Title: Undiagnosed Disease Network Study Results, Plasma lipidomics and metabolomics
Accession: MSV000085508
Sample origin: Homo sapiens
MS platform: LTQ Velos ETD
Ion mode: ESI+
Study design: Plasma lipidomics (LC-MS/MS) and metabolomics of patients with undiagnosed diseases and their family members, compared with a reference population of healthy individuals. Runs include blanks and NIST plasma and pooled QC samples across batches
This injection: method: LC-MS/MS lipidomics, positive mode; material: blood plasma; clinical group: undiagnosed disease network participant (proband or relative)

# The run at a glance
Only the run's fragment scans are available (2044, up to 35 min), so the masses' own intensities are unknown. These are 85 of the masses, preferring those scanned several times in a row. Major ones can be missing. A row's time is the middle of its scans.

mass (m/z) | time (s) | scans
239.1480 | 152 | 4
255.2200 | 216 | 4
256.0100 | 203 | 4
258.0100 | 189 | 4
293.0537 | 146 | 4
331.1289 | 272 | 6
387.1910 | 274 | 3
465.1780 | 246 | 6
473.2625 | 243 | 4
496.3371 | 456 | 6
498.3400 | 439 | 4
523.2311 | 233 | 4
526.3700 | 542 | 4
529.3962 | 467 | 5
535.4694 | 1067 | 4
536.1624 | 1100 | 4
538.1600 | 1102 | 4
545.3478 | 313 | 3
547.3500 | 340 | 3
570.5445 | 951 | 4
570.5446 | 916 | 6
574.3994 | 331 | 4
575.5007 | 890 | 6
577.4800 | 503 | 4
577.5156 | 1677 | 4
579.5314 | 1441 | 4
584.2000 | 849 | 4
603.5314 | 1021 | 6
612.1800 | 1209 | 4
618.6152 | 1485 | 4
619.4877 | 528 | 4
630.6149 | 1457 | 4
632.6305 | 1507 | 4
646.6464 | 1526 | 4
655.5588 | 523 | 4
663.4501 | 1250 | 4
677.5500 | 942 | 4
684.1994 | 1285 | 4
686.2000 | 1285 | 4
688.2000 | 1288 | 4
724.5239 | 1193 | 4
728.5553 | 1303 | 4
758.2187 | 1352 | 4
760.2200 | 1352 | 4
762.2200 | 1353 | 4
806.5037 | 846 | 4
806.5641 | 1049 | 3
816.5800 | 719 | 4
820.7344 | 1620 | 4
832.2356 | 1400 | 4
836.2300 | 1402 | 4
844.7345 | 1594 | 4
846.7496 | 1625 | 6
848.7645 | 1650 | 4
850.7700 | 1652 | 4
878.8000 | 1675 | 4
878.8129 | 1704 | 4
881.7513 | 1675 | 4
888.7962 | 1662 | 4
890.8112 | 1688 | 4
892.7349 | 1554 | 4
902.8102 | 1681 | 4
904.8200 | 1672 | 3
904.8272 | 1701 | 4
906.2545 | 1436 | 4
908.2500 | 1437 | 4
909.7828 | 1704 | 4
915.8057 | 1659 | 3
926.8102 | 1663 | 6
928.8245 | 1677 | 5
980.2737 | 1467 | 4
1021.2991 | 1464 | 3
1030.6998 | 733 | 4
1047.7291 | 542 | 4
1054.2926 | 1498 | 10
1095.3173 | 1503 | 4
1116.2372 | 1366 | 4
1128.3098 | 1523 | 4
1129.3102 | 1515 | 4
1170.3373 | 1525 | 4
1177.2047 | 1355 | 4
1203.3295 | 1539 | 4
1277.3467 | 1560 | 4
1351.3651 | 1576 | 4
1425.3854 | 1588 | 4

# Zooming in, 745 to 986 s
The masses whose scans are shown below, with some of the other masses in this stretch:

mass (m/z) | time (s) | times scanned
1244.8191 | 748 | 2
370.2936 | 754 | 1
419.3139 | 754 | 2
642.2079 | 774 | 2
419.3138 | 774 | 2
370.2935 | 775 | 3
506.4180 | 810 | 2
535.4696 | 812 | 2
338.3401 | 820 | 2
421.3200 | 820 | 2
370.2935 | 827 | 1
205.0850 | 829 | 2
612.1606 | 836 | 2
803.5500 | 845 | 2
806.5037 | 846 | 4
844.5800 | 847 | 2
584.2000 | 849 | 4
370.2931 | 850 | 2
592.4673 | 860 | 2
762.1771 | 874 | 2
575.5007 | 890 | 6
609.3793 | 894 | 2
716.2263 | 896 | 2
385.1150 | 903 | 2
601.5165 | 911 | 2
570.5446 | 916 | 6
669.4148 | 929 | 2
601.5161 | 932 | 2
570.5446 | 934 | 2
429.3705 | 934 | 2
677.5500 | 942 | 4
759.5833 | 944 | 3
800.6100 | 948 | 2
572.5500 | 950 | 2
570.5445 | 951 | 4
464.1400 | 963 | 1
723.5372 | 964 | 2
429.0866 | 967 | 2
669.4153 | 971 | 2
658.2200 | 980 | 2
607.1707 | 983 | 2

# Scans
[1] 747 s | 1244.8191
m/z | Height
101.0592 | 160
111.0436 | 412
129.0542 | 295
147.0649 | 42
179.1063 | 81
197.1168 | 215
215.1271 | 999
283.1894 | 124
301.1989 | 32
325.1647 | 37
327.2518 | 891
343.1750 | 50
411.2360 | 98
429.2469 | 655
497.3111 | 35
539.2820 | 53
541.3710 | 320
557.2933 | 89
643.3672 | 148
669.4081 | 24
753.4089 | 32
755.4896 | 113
By mass alone: 129.0542 C6H9O3+, 111.0436 C6H7O2+, 101.0592 C5H9O2+. No confident formula. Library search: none.

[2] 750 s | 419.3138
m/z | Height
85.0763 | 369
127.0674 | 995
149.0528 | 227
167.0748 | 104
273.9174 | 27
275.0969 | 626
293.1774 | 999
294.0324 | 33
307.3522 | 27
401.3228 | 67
Best ion formula, uncertain: C26H43O4+. This scan alone may not settle the call. Some main peaks are unassigned, so the spectrum may be mixed.

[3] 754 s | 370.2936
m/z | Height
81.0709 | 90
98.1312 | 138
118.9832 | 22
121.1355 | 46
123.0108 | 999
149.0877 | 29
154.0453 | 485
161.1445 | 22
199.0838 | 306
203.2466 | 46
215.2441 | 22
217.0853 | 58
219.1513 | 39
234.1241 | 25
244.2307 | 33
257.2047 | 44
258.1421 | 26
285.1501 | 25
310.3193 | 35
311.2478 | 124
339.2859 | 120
Best ion formula, uncertain: C21H40NO4+. This scan alone may not settle the call.

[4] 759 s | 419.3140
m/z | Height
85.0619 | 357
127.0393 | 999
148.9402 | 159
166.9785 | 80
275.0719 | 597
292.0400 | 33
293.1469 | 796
Best ion formula, uncertain: C26H43O4+. This scan alone may not settle the call. Some main peaks are unassigned, so the spectrum may be mixed.

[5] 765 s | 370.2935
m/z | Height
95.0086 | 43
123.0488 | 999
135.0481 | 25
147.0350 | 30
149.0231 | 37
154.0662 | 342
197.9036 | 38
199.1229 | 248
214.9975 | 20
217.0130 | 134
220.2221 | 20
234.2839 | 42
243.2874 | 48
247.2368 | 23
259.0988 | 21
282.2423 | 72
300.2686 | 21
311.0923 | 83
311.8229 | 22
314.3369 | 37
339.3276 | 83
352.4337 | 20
Best ion formula, uncertain: C21H40NO4+.

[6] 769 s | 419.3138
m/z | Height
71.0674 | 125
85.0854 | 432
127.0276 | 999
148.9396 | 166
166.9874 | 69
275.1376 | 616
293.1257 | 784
The ion is C26H43O4+. This scan alone may not settle the call. Some main peaks are unassigned, so the spectrum may be mixed.

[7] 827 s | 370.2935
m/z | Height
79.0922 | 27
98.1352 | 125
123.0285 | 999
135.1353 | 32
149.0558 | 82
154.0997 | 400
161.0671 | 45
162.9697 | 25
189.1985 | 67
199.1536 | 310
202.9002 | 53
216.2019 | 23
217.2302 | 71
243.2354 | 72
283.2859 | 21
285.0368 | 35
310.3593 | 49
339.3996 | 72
Best ion formula, uncertain: C21H40NO4+. This scan alone may not settle the call.

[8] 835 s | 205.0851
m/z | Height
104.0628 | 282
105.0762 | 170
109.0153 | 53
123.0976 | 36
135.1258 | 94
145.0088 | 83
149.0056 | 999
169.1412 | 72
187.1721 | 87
Best ion formula, uncertain: C12H13O3+. This scan alone may not settle the call. Some main peaks are unassigned, so the spectrum may be mixed.

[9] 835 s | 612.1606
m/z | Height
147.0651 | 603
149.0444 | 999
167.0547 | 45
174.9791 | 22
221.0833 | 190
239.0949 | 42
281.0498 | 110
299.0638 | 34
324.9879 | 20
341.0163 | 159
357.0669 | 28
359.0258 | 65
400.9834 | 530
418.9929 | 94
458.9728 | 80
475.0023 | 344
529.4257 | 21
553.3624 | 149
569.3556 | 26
Likely siloxane background ion. Estimated probability 0.95.

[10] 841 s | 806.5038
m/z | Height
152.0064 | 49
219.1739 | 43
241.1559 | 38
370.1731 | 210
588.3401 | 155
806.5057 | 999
Tentatively CC(C)Cc1cc(Cn2c(=O)n(Cc3cc(CC(C)C)c(O)c(C(C)(C)C)c3)c(=O)n(Cc3cc(CC(C)C)c(O)c(C(C)(C)C)c3)c2=O)cc(C(C)(C)C)c1O or a related isomer (C48H69N3O6, [M+Na]+). Estimated probability 0.51. Class: Benzene and substituted derivatives.
Peaks: m/z 152.0064 C3H3N3NaO3+ | m/z 219.1739 C15H23O+ | m/z 241.1559 C15H22NaO+ | m/z 370.1731 C18H25N3NaO4+ | m/z 806.5057 C48H69N3NaO6+ precursor

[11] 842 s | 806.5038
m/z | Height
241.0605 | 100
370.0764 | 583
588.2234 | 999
Best ion formula, uncertain: C48H69N3NaO6+. This scan alone may not settle the call.

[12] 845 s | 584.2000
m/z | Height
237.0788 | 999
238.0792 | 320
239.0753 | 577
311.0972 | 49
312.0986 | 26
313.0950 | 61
Candidate ion formulas, none certain: C27H35N3NaO8S+ 0.26. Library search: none.

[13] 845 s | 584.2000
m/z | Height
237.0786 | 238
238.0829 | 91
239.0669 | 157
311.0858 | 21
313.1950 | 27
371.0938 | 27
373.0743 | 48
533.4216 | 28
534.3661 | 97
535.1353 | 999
Candidate ion formulas, none certain: C27H35N3NaO8S+ 0.22. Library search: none.

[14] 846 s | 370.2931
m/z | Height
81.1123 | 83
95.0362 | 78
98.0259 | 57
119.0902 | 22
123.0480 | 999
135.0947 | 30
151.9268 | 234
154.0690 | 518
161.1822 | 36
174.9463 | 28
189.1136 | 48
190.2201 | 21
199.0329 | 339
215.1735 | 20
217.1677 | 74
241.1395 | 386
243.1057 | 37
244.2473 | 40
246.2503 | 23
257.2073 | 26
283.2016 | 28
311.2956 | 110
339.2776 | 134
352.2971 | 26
Best ion formula, uncertain: C21H40NO4+. Some main peaks are unassigned, so the spectrum may be mixed.

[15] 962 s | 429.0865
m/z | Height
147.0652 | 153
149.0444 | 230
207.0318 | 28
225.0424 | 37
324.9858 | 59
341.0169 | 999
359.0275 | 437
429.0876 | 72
Likely siloxane background ion. Estimated probability 0.95.

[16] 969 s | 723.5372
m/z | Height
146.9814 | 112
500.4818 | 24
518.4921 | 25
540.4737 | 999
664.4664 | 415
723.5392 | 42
Tentatively the lipid SM 34:2;O2 (C39H77N2O6P, [M+Na]+). Estimated probability 0.55.
Peaks: m/z 146.9814 C2H5NaO4P+ | m/z 664.4664 C36H68NNaO6P+ loss of C3H9N | m/z 723.5392 C39H77N2NaO6P+ precursor

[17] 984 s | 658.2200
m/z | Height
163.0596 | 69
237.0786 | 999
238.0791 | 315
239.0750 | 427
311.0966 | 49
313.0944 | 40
By mass alone: 163.0596 C6H11O5+. Candidate ion formulas, none certain: C31H36N3O13+ 0.12. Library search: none.

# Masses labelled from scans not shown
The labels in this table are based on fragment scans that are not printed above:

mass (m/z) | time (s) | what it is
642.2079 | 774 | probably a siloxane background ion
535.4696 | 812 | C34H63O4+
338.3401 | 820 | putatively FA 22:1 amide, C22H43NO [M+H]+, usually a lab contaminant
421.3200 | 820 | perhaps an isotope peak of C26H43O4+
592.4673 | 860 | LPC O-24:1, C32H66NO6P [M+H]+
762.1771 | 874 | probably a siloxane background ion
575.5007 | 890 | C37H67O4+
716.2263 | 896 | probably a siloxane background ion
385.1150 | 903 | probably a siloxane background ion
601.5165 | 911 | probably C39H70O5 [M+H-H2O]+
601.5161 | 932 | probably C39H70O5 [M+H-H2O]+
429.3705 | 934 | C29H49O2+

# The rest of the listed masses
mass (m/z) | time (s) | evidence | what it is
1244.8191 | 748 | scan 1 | no label
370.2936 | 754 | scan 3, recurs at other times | tentatively C21H40NO4+ (perhaps background, or a peak's tail)
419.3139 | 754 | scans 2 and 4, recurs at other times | tentatively C26H43O4+ (the spectrum may be mixed) (perhaps background, or a peak's tail)
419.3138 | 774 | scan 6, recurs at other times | probably C26H43O4+ (the spectrum may be mixed) (perhaps background, or a peak's tail)
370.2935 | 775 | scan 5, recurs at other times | tentatively C21H40NO4+ (perhaps background, or a peak's tail)
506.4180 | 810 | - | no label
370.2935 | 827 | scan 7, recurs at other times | tentatively C21H40NO4+ (perhaps background, or a peak's tail)
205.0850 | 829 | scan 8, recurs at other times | tentatively C12H13O3+ (the spectrum may be mixed) (perhaps background, or a peak's tail)
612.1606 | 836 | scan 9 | probably a siloxane background ion
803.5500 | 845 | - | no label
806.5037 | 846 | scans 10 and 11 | tentatively CC(C)Cc1cc(Cn2c(=O)n(Cc3cc(CC(C)C)c(O)c(C(C)(C)C)c3)c(=O)n(Cc3cc(CC(C)C)c(O)c(C(C)(C)C)c3)c2=O)cc(C(C)(C)C)c1O or an isomer, C48H69N3O6 [M+Na]+, usually a lab contaminant
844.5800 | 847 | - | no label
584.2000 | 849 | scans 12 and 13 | no label
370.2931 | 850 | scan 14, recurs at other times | tentatively C21H40NO4+ (the spectrum may be mixed) (perhaps background, or a peak's tail)
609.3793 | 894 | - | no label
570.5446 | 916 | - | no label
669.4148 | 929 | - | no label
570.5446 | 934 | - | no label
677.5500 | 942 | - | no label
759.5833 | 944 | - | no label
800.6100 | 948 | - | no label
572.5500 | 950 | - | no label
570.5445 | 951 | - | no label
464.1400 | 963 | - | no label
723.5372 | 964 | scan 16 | tentatively SM 34:2;O2, C39H77N2O6P [M+Na]+
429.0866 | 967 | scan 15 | probably a siloxane background ion
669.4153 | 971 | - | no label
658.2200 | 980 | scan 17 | no label
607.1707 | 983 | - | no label